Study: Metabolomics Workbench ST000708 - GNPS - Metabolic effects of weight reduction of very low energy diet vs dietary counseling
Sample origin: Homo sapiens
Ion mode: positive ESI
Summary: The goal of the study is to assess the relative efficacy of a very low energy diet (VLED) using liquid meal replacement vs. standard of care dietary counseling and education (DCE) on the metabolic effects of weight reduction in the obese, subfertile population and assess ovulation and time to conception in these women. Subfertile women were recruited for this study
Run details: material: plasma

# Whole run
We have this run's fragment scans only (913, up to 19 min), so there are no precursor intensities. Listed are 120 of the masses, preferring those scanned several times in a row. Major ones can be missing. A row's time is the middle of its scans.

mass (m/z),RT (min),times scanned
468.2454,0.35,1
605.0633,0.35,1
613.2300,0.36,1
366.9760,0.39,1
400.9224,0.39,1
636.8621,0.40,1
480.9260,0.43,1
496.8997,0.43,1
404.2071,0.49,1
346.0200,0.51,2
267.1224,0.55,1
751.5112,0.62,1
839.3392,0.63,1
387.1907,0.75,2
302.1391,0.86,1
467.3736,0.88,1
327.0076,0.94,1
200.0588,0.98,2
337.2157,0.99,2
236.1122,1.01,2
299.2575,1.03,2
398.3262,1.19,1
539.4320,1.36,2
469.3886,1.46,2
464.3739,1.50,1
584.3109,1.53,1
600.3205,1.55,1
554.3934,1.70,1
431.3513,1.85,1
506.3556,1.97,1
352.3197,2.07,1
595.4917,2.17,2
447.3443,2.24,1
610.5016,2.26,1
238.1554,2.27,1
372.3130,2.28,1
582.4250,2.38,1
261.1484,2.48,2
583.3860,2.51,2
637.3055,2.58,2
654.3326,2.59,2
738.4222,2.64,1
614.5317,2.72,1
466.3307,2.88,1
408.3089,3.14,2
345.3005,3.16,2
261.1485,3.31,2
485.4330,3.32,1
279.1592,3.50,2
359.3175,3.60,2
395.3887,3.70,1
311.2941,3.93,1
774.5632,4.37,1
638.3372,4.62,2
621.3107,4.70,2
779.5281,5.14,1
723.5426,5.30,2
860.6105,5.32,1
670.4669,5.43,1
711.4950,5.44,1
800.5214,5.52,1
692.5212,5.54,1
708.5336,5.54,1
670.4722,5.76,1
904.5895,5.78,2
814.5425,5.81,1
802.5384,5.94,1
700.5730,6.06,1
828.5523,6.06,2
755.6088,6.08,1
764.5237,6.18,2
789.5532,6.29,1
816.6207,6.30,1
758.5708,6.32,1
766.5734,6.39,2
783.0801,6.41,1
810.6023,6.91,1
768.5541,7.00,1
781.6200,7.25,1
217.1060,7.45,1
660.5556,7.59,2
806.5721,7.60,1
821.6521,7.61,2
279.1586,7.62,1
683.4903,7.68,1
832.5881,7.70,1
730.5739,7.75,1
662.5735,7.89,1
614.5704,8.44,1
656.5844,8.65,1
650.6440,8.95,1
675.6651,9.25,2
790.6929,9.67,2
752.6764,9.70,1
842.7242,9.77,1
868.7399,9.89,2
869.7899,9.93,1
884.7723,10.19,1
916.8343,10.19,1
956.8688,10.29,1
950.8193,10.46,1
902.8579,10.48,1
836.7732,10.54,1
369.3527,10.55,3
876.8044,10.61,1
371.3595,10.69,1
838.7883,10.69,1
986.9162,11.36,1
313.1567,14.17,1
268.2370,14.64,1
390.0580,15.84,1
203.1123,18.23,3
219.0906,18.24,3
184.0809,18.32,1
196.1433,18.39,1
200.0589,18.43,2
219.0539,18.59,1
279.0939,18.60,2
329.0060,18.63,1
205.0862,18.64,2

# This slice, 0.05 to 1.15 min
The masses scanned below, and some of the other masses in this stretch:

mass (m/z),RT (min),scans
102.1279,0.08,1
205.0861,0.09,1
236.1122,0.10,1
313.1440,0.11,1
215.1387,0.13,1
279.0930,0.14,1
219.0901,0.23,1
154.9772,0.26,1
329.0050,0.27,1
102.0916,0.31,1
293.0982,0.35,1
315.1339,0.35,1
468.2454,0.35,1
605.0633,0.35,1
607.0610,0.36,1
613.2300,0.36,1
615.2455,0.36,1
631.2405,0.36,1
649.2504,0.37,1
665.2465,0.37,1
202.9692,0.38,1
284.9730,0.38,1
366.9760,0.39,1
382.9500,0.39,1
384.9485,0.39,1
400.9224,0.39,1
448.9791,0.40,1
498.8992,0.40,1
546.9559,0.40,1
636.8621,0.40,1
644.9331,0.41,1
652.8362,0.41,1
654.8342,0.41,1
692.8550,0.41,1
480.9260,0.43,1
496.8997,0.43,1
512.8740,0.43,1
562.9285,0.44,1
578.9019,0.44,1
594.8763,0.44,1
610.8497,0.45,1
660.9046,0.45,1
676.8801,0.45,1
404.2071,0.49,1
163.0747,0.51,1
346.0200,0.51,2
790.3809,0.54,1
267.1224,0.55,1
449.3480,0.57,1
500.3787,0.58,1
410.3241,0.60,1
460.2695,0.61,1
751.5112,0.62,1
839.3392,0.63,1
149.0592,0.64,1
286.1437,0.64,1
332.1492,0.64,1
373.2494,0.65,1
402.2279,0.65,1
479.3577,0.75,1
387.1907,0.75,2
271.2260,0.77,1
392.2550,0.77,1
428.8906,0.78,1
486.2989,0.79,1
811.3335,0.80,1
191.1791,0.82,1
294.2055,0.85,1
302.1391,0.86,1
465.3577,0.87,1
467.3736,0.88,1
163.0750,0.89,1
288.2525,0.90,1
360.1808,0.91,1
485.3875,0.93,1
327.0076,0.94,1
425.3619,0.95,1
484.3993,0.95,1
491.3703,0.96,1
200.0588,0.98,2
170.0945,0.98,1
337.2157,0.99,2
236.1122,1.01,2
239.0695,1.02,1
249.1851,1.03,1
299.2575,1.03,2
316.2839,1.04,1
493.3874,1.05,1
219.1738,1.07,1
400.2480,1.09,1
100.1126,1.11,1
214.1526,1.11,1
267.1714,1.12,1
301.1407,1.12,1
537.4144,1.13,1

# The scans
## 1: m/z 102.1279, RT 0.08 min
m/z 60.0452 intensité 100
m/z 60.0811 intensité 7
Ion formula probably C6H16N+. Much of the strong signal is not assigned to this ion.

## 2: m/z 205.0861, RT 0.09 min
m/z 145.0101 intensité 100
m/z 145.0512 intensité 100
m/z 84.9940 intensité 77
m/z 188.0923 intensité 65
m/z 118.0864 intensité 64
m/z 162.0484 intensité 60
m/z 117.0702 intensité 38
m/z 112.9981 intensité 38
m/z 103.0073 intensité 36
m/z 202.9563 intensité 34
Small ions: 117.0702 C9H9+. No confident formula. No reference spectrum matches.

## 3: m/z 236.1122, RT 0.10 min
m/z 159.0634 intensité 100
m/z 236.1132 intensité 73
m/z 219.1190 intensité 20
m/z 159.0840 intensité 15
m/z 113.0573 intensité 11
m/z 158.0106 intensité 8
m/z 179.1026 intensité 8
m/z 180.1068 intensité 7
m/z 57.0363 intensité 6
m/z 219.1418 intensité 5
The ion is C9H18NO6+. A better scan would help confirm this. Much of the strong signal is not assigned to this ion.

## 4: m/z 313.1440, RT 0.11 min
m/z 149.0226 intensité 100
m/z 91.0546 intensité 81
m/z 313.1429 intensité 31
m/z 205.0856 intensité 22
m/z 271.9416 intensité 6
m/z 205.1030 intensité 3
Likely Benzyl butyl phthalate, CCCCOC(=O)c1ccccc1C(=O)OCc1ccccc1 or a close isomer (C19H20O4, [M+H]+). Estimated probability 0.81. Class: Benzene and substituted derivatives.
Ranked candidates for C19H20O4 [M+H]+: 0.45 Benzyl butyl phthalate, CCCCOC(=O)c1ccccc1C(=O)OCc1ccccc1; 0.55 none of these
Peak assignments: 91.0546 = C7H7+; 149.0226 = C8H5O3+; 205.0856 = C12H13O3+; 313.1429 = precursor

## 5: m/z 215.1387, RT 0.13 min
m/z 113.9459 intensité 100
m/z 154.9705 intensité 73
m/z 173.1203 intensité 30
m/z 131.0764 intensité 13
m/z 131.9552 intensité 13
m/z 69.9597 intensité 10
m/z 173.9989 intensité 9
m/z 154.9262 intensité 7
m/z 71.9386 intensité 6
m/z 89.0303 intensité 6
Ion formula probably C10H19N2O3+. A better scan would help confirm this. Much of the strong signal is not assigned to this ion.

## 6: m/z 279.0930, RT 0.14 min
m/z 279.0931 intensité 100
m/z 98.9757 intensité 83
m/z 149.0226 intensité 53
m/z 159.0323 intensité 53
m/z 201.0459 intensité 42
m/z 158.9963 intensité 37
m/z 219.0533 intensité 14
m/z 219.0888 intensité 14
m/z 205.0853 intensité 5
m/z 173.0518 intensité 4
The ion is C18H16OP+. Much of the strong signal is not assigned to this ion.

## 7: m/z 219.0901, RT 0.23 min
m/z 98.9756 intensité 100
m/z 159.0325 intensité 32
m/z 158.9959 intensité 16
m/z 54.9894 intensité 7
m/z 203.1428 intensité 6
Likely metal adduct ion. Estimated probability 0.71.

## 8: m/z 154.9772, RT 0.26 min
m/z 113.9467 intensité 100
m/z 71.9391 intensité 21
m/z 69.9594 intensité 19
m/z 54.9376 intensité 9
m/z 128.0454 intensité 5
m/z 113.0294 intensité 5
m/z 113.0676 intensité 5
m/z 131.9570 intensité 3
Likely inorganic or metal-containing ion. Estimated probability 0.80.

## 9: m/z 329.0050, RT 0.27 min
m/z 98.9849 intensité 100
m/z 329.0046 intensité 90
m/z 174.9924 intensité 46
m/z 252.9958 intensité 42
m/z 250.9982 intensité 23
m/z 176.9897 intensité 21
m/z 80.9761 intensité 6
Ion formula probably C9H19Cl3O4P+. What was isolated is the M+2 isotope of that ion.

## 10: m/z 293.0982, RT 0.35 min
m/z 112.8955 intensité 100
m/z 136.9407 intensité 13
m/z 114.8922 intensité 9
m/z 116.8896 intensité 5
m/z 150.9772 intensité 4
Likely inorganic or metal-containing ion. Estimated probability 0.80.

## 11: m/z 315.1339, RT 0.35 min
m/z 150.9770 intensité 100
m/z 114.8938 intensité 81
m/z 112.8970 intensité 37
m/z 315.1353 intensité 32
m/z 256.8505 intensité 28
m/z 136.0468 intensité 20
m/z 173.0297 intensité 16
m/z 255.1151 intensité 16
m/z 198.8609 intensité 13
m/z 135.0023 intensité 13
The ion is C17H19N2O4+. A better scan would help confirm this. Much of the strong signal is not assigned to this ion.

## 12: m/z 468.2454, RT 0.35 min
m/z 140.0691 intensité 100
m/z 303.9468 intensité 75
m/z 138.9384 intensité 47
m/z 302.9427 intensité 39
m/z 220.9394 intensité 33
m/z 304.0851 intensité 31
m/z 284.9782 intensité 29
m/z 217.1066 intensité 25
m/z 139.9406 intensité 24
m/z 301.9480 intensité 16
The ion is C20H38NO11+. A better scan would help confirm this.

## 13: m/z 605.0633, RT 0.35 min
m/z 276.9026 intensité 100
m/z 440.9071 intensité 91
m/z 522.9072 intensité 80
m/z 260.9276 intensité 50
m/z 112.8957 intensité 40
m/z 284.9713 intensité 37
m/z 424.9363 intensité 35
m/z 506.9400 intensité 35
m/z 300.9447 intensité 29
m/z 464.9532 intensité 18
Likely inorganic or metal-containing ion. Estimated probability 0.80.

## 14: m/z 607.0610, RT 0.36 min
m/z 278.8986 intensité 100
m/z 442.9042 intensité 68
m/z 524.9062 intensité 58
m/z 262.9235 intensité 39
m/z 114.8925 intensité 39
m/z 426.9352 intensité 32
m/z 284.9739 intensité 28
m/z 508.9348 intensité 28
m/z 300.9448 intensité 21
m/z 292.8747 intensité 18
Likely inorganic or metal-containing ion. Estimated probability 0.80.

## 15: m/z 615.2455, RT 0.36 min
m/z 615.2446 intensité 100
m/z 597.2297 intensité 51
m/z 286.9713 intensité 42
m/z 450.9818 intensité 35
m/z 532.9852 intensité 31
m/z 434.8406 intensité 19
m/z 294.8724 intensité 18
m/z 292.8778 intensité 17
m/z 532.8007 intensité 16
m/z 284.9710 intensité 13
Ion formula probably C33H35N4O8+. A better scan would help confirm this.

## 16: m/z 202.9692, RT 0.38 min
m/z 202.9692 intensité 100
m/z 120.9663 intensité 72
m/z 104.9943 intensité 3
Probably not a sample metabolite as such: salt cluster ion, C2H6O6PNa2+. A better scan would help confirm this. Estimated probability 0.95.

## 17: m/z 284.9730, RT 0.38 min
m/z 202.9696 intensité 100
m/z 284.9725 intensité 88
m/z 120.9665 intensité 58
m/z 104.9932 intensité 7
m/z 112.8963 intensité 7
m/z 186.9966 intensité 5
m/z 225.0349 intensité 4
Likely inorganic or metal-containing ion. Estimated probability 0.80.

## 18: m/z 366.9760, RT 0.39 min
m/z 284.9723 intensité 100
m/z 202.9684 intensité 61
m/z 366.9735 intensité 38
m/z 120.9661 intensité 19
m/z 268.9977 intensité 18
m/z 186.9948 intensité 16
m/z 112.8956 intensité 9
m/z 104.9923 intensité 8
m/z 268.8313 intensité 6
Likely inorganic or metal-containing ion. Estimated probability 0.80.

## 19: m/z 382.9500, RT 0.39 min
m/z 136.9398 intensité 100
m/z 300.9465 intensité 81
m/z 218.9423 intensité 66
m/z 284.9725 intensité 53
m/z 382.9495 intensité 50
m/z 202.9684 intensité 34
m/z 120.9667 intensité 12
Likely inorganic or metal-containing ion. Estimated probability 0.80.

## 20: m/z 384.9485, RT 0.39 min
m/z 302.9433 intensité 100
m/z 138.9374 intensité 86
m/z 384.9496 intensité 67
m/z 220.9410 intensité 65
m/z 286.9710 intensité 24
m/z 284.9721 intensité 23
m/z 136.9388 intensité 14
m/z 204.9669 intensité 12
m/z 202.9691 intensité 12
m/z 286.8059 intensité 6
Likely inorganic or metal-containing ion. Estimated probability 0.80.

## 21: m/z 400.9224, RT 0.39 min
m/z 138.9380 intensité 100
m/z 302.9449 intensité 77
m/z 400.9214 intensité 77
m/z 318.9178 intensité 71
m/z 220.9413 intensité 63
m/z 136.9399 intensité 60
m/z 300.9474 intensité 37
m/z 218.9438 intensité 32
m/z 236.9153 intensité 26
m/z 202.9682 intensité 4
Likely inorganic or metal-containing ion. Estimated probability 0.80.

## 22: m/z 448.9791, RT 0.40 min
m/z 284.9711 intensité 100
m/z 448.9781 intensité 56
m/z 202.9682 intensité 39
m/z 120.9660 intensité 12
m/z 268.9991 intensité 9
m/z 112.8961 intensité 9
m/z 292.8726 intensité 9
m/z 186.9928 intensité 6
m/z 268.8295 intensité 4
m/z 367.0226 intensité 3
Likely inorganic or metal-containing ion. A better scan would help confirm this. Estimated probability 0.76.

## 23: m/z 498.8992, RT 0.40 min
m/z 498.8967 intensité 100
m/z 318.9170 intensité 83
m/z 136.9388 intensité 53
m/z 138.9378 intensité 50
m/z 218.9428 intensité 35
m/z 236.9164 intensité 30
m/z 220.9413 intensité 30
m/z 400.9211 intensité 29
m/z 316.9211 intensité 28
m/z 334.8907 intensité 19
Likely salt cluster ion. Estimated probability 0.80.

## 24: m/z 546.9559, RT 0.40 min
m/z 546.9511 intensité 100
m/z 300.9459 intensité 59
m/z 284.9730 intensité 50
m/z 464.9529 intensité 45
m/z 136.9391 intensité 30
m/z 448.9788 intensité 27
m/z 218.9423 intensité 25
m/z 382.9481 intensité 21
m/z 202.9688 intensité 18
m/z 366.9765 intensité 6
Likely inorganic or metal-containing ion. Estimated probability 0.80.

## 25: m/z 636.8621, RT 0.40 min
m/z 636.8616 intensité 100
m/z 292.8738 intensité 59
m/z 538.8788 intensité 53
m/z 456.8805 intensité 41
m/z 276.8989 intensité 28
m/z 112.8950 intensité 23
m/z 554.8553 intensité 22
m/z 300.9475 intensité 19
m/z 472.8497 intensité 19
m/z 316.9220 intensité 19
Likely inorganic or metal-containing ion. Estimated probability 0.80.

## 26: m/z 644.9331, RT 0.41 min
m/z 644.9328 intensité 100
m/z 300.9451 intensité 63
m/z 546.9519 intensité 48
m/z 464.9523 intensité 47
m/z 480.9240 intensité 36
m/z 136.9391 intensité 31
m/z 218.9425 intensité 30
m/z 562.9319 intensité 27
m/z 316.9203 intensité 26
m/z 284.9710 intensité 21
Likely inorganic or metal-containing ion. Estimated probability 0.80.

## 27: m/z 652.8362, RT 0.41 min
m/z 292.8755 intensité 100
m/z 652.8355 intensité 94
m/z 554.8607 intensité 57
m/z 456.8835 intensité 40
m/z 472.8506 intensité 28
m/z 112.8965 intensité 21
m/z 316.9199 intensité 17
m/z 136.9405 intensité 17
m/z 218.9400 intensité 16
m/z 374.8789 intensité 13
Likely inorganic or metal-containing ion. Estimated probability 0.80.

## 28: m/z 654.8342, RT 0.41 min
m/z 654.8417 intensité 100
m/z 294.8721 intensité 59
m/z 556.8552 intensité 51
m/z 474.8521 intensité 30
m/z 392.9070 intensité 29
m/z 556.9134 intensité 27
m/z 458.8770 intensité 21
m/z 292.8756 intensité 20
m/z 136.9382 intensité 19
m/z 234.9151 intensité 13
Likely inorganic or metal-containing ion. Estimated probability 0.80.

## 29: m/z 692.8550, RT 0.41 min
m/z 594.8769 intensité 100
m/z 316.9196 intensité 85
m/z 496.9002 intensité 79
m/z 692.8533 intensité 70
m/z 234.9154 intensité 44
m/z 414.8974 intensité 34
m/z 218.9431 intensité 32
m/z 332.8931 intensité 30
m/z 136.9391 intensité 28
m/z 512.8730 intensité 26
Likely inorganic or metal-containing ion. Estimated probability 0.80.

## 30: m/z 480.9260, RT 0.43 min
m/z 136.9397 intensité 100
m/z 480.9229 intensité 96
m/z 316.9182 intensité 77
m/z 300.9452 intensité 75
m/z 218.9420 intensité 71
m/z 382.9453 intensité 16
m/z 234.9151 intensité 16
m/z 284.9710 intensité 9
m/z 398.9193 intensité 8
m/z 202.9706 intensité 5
Likely inorganic or metal-containing ion. Estimated probability 0.80.

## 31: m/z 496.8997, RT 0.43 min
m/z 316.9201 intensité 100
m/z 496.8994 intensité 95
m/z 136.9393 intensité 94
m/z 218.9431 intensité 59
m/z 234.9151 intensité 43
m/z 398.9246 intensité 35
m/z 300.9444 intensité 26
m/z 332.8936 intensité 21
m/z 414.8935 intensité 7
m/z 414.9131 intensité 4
Likely inorganic or metal-containing ion. Estimated probability 0.80.

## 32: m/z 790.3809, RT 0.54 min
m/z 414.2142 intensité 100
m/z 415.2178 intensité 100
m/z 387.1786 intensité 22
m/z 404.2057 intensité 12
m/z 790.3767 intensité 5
C44H56NO12+; most likely C22H26O6 as [2M+NH4]+. No structure assigned. This ion alone may not settle the call. Estimated probability 0.93.
Peak assignments: 387.1786 = C22H27O6+; 404.2057 = C22H30NO6+; 414.2142 = C20H32NO8+; 415.2178 = C17H35O11+; 790.3767 = precursor

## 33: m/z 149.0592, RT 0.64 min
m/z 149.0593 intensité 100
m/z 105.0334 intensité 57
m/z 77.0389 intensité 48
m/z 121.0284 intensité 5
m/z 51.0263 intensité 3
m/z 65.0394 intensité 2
The ion is C9H9O2+. Estimated probability 1.00.
Peak assignments: 77.0389 = C6H5+; 105.0334 = C7H5O+; 121.0284 = C7H5O2+; 149.0593 = precursor

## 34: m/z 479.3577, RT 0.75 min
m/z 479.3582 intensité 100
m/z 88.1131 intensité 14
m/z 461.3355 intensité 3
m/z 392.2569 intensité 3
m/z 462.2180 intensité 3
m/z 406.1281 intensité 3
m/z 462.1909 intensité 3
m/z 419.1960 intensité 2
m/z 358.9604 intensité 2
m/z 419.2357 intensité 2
Small ions: 88.1131 C5H14N+. No confident formula. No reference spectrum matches.

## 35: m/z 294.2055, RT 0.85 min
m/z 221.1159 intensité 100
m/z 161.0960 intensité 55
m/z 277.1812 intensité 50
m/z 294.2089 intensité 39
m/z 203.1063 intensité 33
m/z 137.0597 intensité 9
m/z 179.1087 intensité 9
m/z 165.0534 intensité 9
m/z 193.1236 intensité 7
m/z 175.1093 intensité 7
The ion is C17H28NO3+. Estimated probability 1.00.
Peak assignments: 137.0597 = C8H9O2+; 161.0960 = C11H13O+; 165.0534 = C9H9O3+; 193.1236 = C12H17O2+; 221.1159 = C13H17O3+; 277.1812 = C17H25O3+; 294.2089 = precursor

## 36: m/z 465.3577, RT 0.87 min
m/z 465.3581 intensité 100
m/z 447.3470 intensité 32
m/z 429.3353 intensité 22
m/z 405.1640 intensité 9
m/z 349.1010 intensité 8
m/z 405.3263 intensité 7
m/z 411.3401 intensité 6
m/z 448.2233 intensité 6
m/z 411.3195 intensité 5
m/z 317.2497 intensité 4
The ion is C28H49O5+. Estimated probability 0.95.
Peak assignments: 317.2497 = C21H33O2+; 429.3353 = C28H45O3+; 447.3470 = C28H47O4+; 465.3581 = precursor

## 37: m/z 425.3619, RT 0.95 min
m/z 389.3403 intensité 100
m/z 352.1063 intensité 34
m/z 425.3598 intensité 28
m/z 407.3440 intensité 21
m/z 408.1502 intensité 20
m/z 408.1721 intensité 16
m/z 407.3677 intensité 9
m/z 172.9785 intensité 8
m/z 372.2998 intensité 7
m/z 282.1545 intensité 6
Losses from the precursor: 2 H2O to 389.3403. No confident formula. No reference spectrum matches.

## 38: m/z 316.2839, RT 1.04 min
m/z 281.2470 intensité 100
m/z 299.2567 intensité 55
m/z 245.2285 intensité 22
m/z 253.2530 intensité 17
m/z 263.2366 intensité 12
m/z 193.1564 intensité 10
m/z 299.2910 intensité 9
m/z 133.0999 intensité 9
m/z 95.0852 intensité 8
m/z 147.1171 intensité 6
C18H38NO3+; most likely C18H34O3 as [M+NH4]+. No structure assigned. Estimated probability 0.95. Class: Fatty Acyls.
Ranked candidates for C18H34O3 [M+NH4]+: 0.19 10-Oxooctadecanoic acid, CCCCCCCCC(=O)CCCCCCCCC(=O)O; 0.13 FA 18:1+1O, CCCCCCCCC1OC1CCCCCCCC(=O)O; 0.10 9-Oxooctadecanoic acid, CCCCCCCCCC(=O)CCCCCCCC(=O)O; 0.03 8-oxo-octadecanoic acid, CCCCCCCCCCC(=O)CCCCCCC(=O)O; 0.03 12-Oxooctadecanoic acid, CCCCCCC(=O)CCCCCCCCCCC(=O)O; 0.52 none of these
Peak assignments: 95.0852 = C7H11+; 147.1171 = C11H15+; 253.2530 = C17H33O+; 263.2366 = C18H31O+; 281.2470 = C18H33O2+; 299.2567 = C18H35O3+

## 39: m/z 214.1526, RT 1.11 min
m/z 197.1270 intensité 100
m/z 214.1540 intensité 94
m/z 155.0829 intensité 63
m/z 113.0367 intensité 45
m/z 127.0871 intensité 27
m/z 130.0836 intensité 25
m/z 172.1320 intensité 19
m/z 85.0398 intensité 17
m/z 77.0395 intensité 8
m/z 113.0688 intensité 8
No confident formula. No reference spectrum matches.

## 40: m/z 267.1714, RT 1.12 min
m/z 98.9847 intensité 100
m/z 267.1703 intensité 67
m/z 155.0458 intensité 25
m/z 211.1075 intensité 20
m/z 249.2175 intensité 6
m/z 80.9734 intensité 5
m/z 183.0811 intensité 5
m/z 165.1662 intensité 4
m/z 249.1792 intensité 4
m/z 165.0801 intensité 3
Tributyl phosphate, CCCCOP(=O)(OCCCC)OCCCC; C12H27O4P, [M+H]+. No standard was run. Estimated probability 0.91. Class: Organic phosphoric acids and derivatives.
Ranked candidates for C12H27O4P [M+H]+: 0.91 Tributyl phosphate, CCCCOP(=O)(OCCCC)OCCCC; 0.09 none of these
Peak assignments: 80.9734 = H2O3P+; 98.9847 = H4O4P+; 155.0458 = C4H12O4P+; 267.1703 = precursor

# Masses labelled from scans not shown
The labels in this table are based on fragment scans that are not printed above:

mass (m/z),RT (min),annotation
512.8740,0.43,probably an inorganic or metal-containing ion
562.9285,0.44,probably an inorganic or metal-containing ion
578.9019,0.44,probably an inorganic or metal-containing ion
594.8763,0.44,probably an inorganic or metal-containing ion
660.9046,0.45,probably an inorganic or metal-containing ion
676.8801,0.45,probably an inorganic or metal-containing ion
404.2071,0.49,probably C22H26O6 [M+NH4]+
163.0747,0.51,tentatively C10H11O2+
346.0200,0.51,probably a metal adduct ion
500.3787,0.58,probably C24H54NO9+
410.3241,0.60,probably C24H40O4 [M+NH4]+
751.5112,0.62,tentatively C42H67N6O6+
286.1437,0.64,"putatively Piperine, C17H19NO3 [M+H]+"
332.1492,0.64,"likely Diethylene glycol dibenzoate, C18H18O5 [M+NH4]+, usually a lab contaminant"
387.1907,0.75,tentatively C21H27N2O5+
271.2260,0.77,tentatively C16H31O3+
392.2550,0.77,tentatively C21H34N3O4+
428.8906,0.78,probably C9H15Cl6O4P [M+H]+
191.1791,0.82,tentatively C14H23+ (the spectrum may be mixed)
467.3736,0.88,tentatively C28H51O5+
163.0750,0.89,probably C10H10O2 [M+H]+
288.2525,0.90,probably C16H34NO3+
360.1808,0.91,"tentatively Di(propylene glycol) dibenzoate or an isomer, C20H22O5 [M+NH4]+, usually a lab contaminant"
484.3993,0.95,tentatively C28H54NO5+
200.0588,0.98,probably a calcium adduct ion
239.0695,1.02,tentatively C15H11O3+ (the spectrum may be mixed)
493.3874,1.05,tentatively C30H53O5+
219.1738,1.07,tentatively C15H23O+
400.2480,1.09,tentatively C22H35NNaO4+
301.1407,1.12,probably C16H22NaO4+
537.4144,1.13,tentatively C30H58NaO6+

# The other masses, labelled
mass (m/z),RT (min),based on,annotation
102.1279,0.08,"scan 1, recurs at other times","tentatively C6H16N+ (the spectrum may be mixed) (perhaps background, or a peak's tail)"
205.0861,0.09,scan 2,no label
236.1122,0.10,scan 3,probably C9H18NO6+ (the spectrum may be mixed)
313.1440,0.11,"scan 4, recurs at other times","likely Benzyl butyl phthalate or an isomer, C19H20O4 [M+H]+, usually a lab contaminant (perhaps background, or a peak's tail)"
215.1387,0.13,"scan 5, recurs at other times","tentatively C10H19N2O3+ (the spectrum may be mixed) (perhaps background, or a peak's tail)"
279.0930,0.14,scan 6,probably C18H16OP+ (the spectrum may be mixed)
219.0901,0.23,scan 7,probably a metal adduct ion
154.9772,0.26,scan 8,probably an inorganic or metal-containing ion
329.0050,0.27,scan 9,perhaps an isotope peak of C9H19Cl3O4P+
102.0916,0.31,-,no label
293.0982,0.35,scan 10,probably an inorganic or metal-containing ion
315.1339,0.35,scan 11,probably C17H19N2O4+ (the spectrum may be mixed)
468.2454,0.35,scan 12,probably C20H38NO11+
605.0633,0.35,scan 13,probably an inorganic or metal-containing ion
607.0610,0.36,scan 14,probably an inorganic or metal-containing ion
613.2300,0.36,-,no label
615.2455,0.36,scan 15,tentatively C33H35N4O8+
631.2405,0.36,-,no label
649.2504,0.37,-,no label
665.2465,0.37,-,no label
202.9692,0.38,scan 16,probably a salt cluster ion
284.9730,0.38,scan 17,probably an inorganic or metal-containing ion
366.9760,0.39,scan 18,probably an inorganic or metal-containing ion
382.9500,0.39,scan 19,probably an inorganic or metal-containing ion
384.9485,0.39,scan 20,probably an inorganic or metal-containing ion
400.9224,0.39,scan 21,probably an inorganic or metal-containing ion
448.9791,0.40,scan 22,probably an inorganic or metal-containing ion
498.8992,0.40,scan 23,probably a salt cluster ion
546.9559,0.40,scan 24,probably an inorganic or metal-containing ion
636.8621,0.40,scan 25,probably an inorganic or metal-containing ion
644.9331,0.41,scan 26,probably an inorganic or metal-containing ion
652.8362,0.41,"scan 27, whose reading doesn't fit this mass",no label
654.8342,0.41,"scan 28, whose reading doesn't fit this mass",no label
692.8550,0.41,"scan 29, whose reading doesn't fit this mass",no label
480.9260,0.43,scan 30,probably an inorganic or metal-containing ion
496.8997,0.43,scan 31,probably an inorganic or metal-containing ion
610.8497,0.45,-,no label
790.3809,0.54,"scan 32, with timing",probably [2M+NH4]+ of the molecule that gives 404.2071 (C22H26O6)
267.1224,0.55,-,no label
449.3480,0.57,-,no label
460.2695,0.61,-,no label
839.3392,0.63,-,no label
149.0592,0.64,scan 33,C9H9O2+
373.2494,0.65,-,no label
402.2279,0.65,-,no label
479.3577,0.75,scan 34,no label
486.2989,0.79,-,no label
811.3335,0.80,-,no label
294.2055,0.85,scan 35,C17H28NO3+
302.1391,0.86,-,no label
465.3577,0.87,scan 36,C28H49O5+
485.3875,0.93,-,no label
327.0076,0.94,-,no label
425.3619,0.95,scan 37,no label
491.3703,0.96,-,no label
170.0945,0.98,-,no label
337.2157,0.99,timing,probably [M+K]+ of the molecule that gives 316.2839 (C18H34O3)
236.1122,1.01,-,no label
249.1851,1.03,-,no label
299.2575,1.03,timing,probably [M+H]+ of the molecule that gives 316.2839 (C18H34O3)
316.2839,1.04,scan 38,probably C18H34O3 [M+NH4]+
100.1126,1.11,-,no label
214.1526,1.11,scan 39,no label
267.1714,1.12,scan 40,"Tributyl phosphate, C12H27O4P [M+H]+, usually a lab contaminant"

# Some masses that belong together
- At 0.49 min, 2 masses probably come from one molecule, C22H26O6: 404.2071 [M+NH4]+ and 790.3809 [2M+NH4]+.
- At 1.04 min, 3 masses probably come from one molecule, C18H34O3: 316.2839 [M+NH4]+, 299.2575 [M+H]+ and 337.2157 [M+K]+.